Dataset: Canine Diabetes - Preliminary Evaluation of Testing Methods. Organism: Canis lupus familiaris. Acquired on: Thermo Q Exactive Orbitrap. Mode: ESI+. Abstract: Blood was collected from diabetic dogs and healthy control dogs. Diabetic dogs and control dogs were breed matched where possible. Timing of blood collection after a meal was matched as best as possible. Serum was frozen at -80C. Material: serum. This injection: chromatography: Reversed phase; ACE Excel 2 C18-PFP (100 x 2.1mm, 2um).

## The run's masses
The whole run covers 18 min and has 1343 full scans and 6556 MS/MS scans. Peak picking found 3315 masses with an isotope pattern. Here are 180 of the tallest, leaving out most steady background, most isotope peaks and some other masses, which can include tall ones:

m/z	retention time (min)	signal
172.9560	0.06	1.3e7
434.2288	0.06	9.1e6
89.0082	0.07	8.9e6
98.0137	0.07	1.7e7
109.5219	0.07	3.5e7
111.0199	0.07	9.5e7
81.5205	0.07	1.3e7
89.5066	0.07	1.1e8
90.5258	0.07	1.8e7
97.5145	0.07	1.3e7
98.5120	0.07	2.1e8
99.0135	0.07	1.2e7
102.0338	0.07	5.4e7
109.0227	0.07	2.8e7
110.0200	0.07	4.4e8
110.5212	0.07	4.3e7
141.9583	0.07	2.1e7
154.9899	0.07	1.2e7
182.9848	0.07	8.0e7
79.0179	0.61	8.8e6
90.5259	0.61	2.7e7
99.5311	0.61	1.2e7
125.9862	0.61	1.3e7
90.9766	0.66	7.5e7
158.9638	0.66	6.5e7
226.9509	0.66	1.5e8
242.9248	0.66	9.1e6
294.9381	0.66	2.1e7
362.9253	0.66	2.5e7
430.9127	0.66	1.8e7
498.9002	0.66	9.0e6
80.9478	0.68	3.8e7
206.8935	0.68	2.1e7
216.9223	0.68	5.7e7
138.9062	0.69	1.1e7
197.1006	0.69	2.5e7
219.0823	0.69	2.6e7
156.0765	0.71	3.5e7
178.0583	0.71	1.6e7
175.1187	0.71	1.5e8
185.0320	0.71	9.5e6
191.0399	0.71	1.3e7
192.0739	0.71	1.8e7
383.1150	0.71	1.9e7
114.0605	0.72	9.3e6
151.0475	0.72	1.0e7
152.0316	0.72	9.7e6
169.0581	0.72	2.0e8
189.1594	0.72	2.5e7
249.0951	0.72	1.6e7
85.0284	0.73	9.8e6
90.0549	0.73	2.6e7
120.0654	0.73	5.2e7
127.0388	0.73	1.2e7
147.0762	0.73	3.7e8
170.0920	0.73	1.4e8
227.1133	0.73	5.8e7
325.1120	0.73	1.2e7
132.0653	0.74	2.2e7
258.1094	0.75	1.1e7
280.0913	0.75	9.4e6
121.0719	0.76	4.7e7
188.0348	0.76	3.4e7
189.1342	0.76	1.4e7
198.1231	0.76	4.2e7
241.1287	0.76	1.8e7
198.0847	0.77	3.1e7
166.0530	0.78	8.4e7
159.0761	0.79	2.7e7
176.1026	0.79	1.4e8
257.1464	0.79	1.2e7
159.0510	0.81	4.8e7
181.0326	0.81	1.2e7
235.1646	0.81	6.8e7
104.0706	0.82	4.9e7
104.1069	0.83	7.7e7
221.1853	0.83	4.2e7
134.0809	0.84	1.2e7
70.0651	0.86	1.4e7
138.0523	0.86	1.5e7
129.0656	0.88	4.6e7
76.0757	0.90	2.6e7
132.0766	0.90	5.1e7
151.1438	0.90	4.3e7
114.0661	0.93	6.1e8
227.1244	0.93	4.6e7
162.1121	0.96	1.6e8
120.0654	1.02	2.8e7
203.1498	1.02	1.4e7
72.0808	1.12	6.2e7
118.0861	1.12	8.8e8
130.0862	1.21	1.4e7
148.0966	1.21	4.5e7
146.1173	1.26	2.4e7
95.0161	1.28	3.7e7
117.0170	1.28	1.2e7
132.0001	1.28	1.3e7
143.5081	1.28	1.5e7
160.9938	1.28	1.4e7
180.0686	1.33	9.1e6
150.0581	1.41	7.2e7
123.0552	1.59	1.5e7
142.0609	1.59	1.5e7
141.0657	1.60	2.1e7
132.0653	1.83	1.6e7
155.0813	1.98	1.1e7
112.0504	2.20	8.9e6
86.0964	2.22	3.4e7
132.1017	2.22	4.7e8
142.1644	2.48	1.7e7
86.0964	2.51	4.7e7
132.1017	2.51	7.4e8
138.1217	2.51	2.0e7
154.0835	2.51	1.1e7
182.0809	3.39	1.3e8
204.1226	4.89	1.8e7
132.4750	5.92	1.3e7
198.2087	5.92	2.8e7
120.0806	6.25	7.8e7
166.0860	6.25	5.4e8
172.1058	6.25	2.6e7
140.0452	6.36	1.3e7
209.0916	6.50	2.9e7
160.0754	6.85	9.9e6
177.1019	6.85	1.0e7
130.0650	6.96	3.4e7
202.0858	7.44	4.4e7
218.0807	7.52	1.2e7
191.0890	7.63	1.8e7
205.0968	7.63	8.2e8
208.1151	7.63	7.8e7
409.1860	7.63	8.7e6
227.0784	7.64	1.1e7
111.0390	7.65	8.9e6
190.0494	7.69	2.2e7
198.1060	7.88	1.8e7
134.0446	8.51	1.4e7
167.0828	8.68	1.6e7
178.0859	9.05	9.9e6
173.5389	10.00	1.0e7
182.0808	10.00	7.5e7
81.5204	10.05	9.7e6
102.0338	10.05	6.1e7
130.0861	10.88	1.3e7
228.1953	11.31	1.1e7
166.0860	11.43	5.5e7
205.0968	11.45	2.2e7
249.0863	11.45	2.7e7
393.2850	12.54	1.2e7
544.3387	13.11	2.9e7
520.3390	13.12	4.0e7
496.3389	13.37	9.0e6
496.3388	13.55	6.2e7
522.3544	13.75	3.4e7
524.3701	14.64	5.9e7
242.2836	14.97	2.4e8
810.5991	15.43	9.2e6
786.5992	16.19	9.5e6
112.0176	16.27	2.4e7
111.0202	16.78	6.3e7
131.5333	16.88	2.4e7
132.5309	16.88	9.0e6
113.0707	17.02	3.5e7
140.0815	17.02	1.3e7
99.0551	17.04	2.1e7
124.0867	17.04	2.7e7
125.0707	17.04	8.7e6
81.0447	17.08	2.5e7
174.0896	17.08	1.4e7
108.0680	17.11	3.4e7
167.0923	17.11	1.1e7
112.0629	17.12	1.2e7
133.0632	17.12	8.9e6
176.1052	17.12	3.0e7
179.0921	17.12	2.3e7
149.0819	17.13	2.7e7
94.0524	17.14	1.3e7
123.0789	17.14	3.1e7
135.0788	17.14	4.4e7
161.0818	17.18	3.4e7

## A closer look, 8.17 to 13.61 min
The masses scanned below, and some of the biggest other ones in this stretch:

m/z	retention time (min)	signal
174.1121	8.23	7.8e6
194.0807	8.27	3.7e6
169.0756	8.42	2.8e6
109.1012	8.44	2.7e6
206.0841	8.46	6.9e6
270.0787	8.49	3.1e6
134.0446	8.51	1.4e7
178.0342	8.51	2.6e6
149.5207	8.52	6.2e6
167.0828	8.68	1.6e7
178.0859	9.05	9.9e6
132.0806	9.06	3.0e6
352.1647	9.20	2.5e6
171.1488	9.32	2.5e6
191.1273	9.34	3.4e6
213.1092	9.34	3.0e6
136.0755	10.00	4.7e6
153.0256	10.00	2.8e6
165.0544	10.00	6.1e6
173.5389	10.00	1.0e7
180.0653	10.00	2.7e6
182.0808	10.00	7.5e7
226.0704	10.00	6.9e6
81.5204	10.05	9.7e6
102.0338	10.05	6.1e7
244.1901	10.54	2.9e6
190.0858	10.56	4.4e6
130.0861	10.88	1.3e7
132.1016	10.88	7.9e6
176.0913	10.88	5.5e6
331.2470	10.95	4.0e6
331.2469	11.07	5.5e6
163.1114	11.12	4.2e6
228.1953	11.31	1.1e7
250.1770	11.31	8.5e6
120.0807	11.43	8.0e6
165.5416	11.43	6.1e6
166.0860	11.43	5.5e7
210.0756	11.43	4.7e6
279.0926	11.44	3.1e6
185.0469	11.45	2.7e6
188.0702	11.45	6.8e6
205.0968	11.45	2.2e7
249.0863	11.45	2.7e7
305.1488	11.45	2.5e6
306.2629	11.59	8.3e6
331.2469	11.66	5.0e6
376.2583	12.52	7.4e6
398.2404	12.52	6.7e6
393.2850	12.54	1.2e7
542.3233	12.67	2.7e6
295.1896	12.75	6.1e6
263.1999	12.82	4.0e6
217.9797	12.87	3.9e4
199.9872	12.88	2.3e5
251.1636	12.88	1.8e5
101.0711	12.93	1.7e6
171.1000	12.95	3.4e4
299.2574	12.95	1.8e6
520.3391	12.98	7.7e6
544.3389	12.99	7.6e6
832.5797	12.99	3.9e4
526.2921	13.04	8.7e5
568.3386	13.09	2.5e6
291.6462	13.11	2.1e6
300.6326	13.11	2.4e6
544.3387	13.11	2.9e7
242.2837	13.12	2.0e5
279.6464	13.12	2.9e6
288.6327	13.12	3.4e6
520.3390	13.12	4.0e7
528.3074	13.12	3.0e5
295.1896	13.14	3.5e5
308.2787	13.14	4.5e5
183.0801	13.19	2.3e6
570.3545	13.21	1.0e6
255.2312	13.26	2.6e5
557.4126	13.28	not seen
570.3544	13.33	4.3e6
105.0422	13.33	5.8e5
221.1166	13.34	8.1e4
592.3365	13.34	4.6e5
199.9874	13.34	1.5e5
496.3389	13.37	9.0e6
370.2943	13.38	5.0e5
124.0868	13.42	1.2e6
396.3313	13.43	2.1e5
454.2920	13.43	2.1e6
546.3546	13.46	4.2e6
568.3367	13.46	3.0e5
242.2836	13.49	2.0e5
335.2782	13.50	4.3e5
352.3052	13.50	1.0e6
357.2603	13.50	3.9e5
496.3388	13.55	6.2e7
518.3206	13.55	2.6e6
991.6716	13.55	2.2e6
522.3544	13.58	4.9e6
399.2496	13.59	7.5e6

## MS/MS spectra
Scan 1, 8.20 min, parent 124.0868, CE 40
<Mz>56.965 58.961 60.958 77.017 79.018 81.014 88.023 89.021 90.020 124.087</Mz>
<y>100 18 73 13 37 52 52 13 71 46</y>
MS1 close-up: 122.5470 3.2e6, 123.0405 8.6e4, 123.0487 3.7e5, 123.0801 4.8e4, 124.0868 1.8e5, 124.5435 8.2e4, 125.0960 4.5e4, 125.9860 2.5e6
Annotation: Ion formula C6H10N3+; adduct and structure open. Another ion of the same compound would help confirm this. Some main peaks are unassigned, so the spectrum may be mixed.

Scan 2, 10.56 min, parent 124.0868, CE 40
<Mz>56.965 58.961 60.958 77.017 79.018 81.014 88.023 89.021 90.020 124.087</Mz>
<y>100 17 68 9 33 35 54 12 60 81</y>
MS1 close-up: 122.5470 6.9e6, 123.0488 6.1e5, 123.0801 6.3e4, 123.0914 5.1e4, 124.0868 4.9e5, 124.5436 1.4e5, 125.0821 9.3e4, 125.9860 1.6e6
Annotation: Ion formula probably C6H10N3+. Possibly formed in the source. Some main peaks are unassigned, so the spectrum may be mixed.

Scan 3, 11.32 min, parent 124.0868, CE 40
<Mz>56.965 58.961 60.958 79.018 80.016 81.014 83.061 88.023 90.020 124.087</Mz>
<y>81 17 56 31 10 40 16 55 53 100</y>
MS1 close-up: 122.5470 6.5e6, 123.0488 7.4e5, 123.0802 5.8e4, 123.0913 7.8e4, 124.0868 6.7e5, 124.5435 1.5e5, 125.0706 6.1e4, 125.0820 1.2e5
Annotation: Ion formula probably C6H10N3+. Another ion of the same compound would help confirm this. Some main peaks are unassigned, so the spectrum may be mixed.

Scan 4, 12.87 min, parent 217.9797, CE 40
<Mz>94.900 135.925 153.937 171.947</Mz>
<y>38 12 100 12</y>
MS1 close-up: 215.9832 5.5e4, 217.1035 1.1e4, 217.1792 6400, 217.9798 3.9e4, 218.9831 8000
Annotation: Reads as inorganic or metal-containing ion. Confidence 0.80.

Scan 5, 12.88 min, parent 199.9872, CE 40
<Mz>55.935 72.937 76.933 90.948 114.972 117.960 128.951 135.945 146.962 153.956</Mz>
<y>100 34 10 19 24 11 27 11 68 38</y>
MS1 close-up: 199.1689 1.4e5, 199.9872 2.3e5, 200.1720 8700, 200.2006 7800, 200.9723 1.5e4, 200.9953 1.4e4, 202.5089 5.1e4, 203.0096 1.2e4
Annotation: Reads as inorganic or metal-containing ion. Confidence 0.80.

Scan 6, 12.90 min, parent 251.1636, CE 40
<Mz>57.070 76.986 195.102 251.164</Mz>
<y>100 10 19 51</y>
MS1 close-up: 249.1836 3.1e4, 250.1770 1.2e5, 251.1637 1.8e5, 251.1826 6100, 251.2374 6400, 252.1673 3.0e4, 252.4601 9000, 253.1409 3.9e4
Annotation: Ion formula C15H23O3+; adduct and structure open. Confidence 0.97.
Candidates for C15H22O3 [M+H]+, with the chance of each: 3,5-Di-Tert-Butyl-4-Hydroxybenzoic Acid, CC(C)(C)c1cc(C(=O)O)cc(C(C)(C)C)c1O, p=0.49; 2,4-ditert-butyl-3,6-dihydroxybenzaldehyde, CC(C)(C)c1cc(O)c(C=O)c(C(C)(C)C)c1O, p=0.08; 3,5-ditert-butyl-2-hydroxybenzoic acid, CC(C)(C)c1cc(C(=O)O)c(O)c(C(C)(C)C)c1, p=0.06; none of these, p=0.37

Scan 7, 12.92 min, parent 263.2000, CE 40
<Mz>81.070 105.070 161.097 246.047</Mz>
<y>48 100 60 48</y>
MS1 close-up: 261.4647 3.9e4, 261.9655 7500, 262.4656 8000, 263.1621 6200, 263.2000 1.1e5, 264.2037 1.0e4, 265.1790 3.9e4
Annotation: Peaks explained: 161.097 C11H13O+, 105.070 C8H9+, 81.070 C6H9+. Ion formula probably C17H27O2+. Confidence 0.88.
Candidates for C17H26O2 [M+H]+, with the chance of each: 2-phenylethyl 7-methyloctanoate, CC(C)CCCCCC(=O)OCCc1ccccc1, p=0.12; 2-phenylethyl nonanoate, CCCCCCCCC(=O)OCCc1ccccc1, p=0.04; none of these, p=0.84

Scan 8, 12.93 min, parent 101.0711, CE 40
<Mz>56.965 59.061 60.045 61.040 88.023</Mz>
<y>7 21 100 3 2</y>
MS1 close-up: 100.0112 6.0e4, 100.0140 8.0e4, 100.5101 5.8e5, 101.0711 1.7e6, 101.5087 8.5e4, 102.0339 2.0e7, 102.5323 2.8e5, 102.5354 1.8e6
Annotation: Precursor loses C2H2O to 59.061. Fragments: 60.045 C2H6NO+, 59.061 C2H7N2+. Ion formula probably C4H9N2O+. Confidence 0.88.

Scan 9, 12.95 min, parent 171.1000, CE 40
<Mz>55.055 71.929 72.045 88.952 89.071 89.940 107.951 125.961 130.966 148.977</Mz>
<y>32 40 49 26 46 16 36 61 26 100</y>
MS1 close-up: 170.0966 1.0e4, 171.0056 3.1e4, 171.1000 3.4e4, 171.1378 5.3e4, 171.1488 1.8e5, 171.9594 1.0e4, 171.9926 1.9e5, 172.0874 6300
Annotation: No annotation. The spectrum may be mixed.

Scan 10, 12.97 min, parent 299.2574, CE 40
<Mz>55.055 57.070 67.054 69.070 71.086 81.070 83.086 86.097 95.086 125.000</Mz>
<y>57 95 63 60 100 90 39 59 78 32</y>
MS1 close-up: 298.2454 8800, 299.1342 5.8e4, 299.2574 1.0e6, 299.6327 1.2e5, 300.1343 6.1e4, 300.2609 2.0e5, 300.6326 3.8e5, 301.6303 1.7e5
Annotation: Not annotated.

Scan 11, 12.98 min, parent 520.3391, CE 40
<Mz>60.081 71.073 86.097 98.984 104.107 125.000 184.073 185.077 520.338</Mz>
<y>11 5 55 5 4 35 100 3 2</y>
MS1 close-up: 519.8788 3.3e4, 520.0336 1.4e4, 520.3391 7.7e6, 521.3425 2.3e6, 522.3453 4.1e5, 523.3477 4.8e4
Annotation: lysophosphatidylcholine; LPC 18:2; C26H50NO7P; [M+H]+. The chain is known only by its carbons and double bonds.

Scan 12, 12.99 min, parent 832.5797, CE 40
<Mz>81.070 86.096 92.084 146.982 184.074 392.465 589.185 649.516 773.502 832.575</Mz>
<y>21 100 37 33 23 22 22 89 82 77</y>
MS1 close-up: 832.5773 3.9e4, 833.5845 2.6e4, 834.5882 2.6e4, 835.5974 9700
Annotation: Unknown.

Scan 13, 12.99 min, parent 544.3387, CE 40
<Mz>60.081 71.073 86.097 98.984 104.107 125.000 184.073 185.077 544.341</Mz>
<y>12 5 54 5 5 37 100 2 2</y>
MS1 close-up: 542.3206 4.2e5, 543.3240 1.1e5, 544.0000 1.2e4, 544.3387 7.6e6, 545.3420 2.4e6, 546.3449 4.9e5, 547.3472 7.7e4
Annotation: Fragments: 184.073 C5H15NO4P+, 86.097 C5H12N+. LPC 20:4, C28H50NO7P, [M+H]+; lysophosphatidylcholine by its class-specific fragments. Double-bond position and branching are not determined.

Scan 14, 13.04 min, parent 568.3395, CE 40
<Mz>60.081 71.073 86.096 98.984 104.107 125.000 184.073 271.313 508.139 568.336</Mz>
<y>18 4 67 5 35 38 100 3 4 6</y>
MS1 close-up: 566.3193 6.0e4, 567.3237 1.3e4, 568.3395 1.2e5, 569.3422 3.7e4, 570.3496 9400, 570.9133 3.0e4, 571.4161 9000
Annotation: Lipid: LPC 22:6 (C30H50NO7P, [M+H]+). Double-bond position and branching are not determined.

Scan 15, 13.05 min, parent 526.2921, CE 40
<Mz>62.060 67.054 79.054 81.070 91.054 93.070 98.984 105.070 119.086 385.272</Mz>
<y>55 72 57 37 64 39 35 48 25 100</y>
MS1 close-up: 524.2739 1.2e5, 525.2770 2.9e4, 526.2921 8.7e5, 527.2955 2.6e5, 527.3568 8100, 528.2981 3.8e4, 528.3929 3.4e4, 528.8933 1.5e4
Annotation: LPE 22:6, C27H44NO7P, [M+H]+; lysophosphatidylethanolamine by its class-specific fragments. The chain is known only by its carbons and double bonds.

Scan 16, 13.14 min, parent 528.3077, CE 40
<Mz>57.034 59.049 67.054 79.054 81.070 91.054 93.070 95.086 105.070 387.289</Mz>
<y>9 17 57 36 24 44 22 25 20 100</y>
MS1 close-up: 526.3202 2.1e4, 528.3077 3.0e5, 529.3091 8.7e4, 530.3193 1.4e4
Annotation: [M+H]+ of LPE 22:5, C27H46NO7P (rule-based lipid annotation). The chain is known only by its carbons and double bonds.

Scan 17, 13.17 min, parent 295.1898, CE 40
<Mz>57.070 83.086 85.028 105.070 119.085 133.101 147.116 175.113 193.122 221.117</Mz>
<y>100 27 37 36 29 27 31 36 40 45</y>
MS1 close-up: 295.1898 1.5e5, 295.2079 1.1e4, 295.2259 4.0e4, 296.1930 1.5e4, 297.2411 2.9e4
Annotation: Fragment formulas: 221.117 C13H17O3+, 57.070 C4H9+. Ion formula C17H27O4+; adduct and structure open. Confidence 0.92.

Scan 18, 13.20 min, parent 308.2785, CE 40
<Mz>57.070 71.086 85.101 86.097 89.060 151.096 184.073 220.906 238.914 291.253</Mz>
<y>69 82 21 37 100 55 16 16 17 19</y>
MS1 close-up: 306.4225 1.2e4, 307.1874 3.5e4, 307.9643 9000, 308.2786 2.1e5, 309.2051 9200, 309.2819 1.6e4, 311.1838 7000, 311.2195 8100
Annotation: Ion formula C16H38NO4+; adduct and structure open. Another ion of the same compound would help confirm this. Confidence 0.94.

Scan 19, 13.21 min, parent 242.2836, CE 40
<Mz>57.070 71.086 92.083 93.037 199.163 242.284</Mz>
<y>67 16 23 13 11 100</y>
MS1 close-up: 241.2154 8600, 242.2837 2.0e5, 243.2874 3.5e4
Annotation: Ion formula C16H36N+; adduct and structure open. Confidence 1.00.

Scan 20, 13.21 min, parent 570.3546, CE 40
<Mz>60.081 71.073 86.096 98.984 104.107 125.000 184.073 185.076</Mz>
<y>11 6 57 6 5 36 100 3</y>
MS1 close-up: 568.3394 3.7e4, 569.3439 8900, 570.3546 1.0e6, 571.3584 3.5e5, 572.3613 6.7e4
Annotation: [M+H]+ of LPC 22:5, C30H52NO7P (rule-based lipid annotation). Double-bond position and branching are not determined.

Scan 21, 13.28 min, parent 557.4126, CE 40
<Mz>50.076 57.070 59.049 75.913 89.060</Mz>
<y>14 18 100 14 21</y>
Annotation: Candidate ion formulas, none certain: C34H57N2O2S+ 0.09.

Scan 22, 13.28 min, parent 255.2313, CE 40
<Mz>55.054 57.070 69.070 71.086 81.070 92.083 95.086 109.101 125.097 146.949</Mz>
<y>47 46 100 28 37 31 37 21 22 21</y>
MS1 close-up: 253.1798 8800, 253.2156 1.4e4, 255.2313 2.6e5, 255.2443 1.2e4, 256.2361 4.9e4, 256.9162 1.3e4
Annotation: Ion formula C16H31O2+; adduct and structure open. Confidence 1.00.
Candidates for C16H32O3 [M+H-H2O]+, with the chance of each: 2-hydroxyethyl tetradecanoate, CCCCCCCCCCCCCC(=O)OCCO, p=0.26; none of these, p=0.74

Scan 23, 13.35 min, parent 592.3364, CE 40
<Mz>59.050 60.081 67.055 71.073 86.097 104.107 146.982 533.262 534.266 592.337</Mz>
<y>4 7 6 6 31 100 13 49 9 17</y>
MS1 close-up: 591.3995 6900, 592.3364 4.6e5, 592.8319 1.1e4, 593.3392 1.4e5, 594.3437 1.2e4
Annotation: Fragments: 533.262 C27H43NaO7P+, 104.107 C5H14NO+, 86.097 C5H12N+. Probably LPC 22:5, C30H52NO7P, as [M+Na]+. Confidence 0.87.

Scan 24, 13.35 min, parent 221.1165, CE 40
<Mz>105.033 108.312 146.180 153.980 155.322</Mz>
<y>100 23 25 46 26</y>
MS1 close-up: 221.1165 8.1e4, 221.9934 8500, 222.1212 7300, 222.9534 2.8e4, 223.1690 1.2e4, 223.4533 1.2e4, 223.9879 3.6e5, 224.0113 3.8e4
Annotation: Ion formula probably C13H17O3+. Some main peaks are unassigned, so the spectrum may be mixed.

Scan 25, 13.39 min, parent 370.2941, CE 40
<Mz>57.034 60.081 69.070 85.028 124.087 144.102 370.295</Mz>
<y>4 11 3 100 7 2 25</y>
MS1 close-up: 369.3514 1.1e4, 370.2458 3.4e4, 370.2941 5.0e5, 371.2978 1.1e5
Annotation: Assigned product ions: 85.028 C4H5O2+, 60.081 C3H10N+. [M+H]+ of CAR 14:1, C21H39NO4 (rule-based lipid annotation). Double-bond position and branching are not determined.

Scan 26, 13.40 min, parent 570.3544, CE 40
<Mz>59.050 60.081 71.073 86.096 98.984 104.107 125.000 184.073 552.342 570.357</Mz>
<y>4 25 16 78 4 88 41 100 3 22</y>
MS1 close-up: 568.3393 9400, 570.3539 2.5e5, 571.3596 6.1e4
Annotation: Elutes with scan 23, and the two masses fit one molecule, C30H52NO7P, as [M+Na]+ there and [M+H]+ here. Fragments are those of a lysophosphatidylcholine. Mass fits LPC 22:5, C30H52NO7P, as [M+H]+.

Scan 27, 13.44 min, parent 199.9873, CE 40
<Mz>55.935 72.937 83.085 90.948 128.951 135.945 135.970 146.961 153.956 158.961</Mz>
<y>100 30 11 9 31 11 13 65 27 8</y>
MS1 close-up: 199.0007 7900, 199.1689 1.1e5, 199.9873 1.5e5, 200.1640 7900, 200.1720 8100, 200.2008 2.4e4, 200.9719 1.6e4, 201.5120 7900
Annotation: Reads as inorganic or metal-containing ion. Confidence 0.80.

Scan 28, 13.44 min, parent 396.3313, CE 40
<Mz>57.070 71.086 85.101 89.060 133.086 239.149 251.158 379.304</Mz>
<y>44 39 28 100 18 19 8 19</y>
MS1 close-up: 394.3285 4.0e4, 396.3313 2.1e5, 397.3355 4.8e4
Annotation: [M+NH4]+ of C20H42O6; a weak lead is 2-[2-[2-[2-(2-decoxyethoxy)ethoxy]ethoxy]ethoxy]ethanol, CCCCCCCCCCOCCOCCOCCOCCOCCO or something close to it. Confidence 0.51. Class: Organooxygen compounds.

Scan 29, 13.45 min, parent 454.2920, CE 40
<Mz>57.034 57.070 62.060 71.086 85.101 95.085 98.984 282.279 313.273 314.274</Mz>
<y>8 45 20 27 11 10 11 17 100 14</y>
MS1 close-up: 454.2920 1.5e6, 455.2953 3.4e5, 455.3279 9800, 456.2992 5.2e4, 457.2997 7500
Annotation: lysophosphatidylethanolamine; LPE 16:0; C21H44NO7P; [M+H]+.

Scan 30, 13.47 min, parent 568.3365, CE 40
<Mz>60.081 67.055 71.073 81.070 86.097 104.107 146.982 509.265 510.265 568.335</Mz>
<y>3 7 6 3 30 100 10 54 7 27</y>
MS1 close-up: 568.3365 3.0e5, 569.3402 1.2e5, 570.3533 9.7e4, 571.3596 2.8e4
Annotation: Precursor loses C3H9N to 509.265. Peaks explained: 509.265 C25H43NaO7P+, 146.982 C2H5NaO4P+, 104.107 C5H14NO+, 86.097 C5H12N+, 67.055 C5H7+. Tentatively the lipid LPC 20:3 (C28H52NO7P, [M+Na]+). Confidence 0.64.

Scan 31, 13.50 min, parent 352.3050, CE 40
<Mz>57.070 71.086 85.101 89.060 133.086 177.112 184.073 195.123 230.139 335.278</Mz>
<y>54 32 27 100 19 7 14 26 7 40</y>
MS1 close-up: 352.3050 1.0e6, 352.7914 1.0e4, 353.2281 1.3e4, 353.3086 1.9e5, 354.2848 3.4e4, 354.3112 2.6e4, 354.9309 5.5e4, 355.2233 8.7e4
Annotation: Ion C18H42NO5+, likely [M+NH4]+ of C18H38O5; structure open. Confidence 0.96.
Candidates for C18H38O5 [M+NH4]+, with the chance of each: 2-[2-[2-(2-decoxyethoxy)ethoxy]ethoxy]ethanol, CCCCCCCCCCOCCOCCOCCOCCO, p=0.49; 2-[2-[2-[2-(8-methylnonoxy)ethoxy]ethoxy]ethoxy]ethanol, CC(C)CCCCCCCOCCOCCOCCOCCO, p=0.06; 2-[2-[2-[2-(4-methylnonoxy)ethoxy]ethoxy]ethoxy]ethanol, CCCCCC(C)CCCOCCOCCOCCOCCO, p=0.05; 2-[2-[2-[2-(3-methylnonoxy)ethoxy]ethoxy]ethoxy]ethanol, CCCCCCC(C)CCOCCOCCOCCOCCO, p=0.05; 2-[2-[2-[2-(5-methylnonoxy)ethoxy]ethoxy]ethoxy]ethanol, CCCCC(C)CCCCOCCOCCOCCOCCO, p=0.03; none of these, p=0.32

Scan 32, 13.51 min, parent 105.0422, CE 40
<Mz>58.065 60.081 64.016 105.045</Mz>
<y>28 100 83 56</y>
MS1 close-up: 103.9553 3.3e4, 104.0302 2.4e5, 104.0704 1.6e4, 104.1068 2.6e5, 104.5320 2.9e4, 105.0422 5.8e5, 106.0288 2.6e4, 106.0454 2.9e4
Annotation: Ion formula probably C4H6N2Na+. Another ion of the same compound would help confirm this.

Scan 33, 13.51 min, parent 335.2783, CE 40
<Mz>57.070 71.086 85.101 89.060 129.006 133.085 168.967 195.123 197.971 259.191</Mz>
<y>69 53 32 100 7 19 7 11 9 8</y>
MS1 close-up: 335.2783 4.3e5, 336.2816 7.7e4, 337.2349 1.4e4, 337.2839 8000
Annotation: Appears at about the same time as scan 31, and together they fit one molecule, C18H38O5, as [M+NH4]+ there and [M+H]+ here. The ion is then C18H39O5+.

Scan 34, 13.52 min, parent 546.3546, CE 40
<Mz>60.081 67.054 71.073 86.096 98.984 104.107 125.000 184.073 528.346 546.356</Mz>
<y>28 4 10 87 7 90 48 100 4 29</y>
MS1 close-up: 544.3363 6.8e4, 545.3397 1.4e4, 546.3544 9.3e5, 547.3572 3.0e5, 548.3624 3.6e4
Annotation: Comes out with scan 30, and together they fit one molecule, C28H52NO7P, as [M+Na]+ there and [M+H]+ here. LPC 20:3, C28H52NO7P, [M+H]+; lysophosphatidylcholine by its class-specific fragments.

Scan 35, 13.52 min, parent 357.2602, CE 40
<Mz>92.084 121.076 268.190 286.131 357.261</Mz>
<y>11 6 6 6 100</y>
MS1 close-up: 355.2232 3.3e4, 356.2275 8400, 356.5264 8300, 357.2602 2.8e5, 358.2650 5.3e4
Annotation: Elutes with scan 31, and the two masses fit one molecule, C18H38O5, as [M+NH4]+ there and [M+Na]+ here. That would make the ion C18H38NaO5+.

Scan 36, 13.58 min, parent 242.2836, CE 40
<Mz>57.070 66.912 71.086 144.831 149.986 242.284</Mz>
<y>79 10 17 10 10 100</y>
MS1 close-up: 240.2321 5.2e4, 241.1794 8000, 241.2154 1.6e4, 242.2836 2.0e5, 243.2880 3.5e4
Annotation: Ion formula C16H36N+; adduct and structure open. Confidence 1.00.

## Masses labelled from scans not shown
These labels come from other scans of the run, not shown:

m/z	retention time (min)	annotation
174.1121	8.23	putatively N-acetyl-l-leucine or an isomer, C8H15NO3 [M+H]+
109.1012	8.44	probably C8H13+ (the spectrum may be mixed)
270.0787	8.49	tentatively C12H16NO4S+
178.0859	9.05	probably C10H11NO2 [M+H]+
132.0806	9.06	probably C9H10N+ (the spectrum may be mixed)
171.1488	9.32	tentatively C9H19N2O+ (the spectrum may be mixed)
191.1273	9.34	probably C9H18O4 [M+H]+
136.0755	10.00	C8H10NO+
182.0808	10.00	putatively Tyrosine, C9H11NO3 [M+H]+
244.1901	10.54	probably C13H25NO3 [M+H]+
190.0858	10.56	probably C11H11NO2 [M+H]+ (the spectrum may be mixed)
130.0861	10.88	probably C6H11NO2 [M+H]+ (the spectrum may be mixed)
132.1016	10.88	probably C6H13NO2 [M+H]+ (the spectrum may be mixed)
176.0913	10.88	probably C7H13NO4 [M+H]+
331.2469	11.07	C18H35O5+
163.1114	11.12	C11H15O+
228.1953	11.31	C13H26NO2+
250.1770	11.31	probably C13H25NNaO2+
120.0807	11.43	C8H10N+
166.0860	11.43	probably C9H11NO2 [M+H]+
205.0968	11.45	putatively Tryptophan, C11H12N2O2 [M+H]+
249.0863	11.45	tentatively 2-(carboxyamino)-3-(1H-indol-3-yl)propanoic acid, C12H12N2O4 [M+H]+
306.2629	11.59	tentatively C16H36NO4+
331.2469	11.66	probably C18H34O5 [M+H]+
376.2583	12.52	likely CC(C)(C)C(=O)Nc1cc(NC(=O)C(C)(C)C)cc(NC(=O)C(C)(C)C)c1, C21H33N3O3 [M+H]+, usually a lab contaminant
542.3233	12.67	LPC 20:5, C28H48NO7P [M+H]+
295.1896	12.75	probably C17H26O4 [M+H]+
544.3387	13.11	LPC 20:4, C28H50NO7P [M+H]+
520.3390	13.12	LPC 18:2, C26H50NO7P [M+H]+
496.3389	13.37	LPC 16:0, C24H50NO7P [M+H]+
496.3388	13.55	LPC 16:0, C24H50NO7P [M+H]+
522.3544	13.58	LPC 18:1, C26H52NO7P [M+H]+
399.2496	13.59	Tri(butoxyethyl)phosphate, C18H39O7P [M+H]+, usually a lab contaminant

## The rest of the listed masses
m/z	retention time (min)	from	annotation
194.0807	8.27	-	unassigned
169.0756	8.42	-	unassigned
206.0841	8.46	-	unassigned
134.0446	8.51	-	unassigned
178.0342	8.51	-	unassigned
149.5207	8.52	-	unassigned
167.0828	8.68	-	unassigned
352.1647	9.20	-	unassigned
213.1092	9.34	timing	probably [M+Na]+ of the molecule that gives 191.1273 (C9H18O4)
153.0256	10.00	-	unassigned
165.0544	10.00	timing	probably [M+H-NH3]+ of the molecule that gives 182.0808 (putatively Tyrosine)
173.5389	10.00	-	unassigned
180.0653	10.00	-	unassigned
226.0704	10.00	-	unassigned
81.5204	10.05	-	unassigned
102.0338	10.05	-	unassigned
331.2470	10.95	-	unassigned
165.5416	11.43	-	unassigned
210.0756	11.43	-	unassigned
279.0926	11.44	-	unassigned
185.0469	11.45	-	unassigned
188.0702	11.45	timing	probably [M+H-NH3]+ of the molecule that gives 205.0968 (putatively Tryptophan)
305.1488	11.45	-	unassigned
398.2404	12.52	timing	probably [M+Na]+ of the molecule that gives 376.2583 (C21H33N3O3), usually a lab contaminant
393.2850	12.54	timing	probably [M+NH4]+ of the molecule that gives 376.2583 (C21H33N3O3), usually a lab contaminant
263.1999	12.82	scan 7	tentatively C17H27O2+
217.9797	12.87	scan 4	probably an inorganic or metal-containing ion
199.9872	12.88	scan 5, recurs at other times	probably an inorganic or metal-containing ion (perhaps background, or a peak's tail)
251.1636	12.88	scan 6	C15H23O3+
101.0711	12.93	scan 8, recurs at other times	tentatively C4H9N2O+ (perhaps background, or a peak's tail)
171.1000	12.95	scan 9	unassigned
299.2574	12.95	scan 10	unassigned
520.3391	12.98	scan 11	LPC 18:2, C26H50NO7P [M+H]+
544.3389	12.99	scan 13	LPC 20:4, C28H50NO7P [M+H]+
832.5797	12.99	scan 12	unassigned
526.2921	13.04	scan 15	LPE 22:6, C27H44NO7P [M+H]+
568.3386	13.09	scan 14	LPC 22:6, C30H50NO7P [M+H]+
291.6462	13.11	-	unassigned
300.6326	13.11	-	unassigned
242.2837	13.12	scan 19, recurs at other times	C16H36N+ (perhaps background, or a peak's tail)
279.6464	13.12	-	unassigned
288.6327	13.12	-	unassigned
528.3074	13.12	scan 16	LPE 22:5, C27H46NO7P [M+H]+
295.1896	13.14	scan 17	C17H27O4+
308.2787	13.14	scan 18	probably C16H38NO4+
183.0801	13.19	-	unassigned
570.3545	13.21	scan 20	LPC 22:5, C30H52NO7P [M+H]+
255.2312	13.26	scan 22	C16H31O2+
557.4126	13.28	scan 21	unassigned
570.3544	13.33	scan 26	LPC 22:5, C30H52NO7P [M+H]+
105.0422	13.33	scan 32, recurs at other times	tentatively C4H6N2Na+ (perhaps background, or a peak's tail)
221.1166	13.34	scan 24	tentatively C13H17O3+ (the spectrum may be mixed)
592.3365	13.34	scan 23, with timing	probably [M+Na]+ of the molecule that gives 570.3544 (LPC 22:5)
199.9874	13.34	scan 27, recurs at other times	probably an inorganic or metal-containing ion (perhaps background, or a peak's tail)
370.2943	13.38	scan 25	CAR 14:1, C21H39NO4 [M+H]+
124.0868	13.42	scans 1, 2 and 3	probably C6H10N3+ (the spectrum may be mixed)
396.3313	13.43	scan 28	tentatively 2-[2-[2-[2-(2-decoxyethoxy)ethoxy]ethoxy]ethoxy]ethanol or an isomer, C20H42O6 [M+NH4]+, usually a lab contaminant
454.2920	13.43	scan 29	LPE 16:0, C21H44NO7P [M+H]+
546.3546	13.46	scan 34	LPC 20:3, C28H52NO7P [M+H]+
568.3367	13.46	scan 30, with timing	probably [M+Na]+ of the molecule that gives 546.3546 (LPC 20:3)
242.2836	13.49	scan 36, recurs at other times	C16H36N+ (perhaps background, or a peak's tail)
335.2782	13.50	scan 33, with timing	probably [M+H]+ of the molecule that gives 352.3052 (C18H38O5)
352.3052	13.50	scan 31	probably C18H38O5 [M+NH4]+
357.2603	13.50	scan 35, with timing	probably [M+Na]+ of the molecule that gives 352.3052 (C18H38O5)
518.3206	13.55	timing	probably [M+Na]+ of the molecule that gives 496.3388 (LPC 16:0)
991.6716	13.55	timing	probably [2M+H]+ of the molecule that gives 496.3388 (LPC 16:0)

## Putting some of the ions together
- At 9.34 min, 2 masses probably come from one molecule, C9H18O4: 191.1273 [M+H]+ and 213.1092 [M+Na]+.
- At 10.00 min, 2 masses probably come from one molecule, putatively Tyrosine (C9H11NO3): 182.0808 [M+H]+ and 165.0544 [M+H-NH3]+.
- At 11.45 min, 2 masses probably come from one molecule, putatively Tryptophan (C11H12N2O2): 205.0968 [M+H]+ and 188.0702 [M+H-NH3]+.
- At 12.52 min, 3 masses probably come from one molecule, likely CC(C)(C)C(=O)Nc1cc(NC(=O)C(C)(C)C)cc(NC(=O)C(C)(C)C)c1 (C21H33N3O3), usually a lab contaminant: 376.2583 [M+H]+, 398.2404 [M+Na]+ and 393.2850 [M+NH4]+.
- At 13.33 min, 2 masses probably come from one molecule, LPC 22:5 (C30H52NO7P): 570.3544 [M+H]+ and 592.3365 [M+Na]+.
- At 13.46 min, 2 masses probably come from one molecule, LPC 20:3 (C28H52NO7P): 546.3546 [M+H]+ and 568.3367 [M+Na]+.
- At 13.50 min, 3 masses probably come from one molecule, C18H38O5: 352.3052 [M+NH4]+, 335.2782 [M+H]+ and 357.2603 [M+Na]+.
- At 13.55 min, 3 masses probably come from one molecule, LPC 16:0 (C24H50NO7P): 496.3388 [M+H]+, 518.3206 [M+Na]+ and 991.6716 [2M+H]+.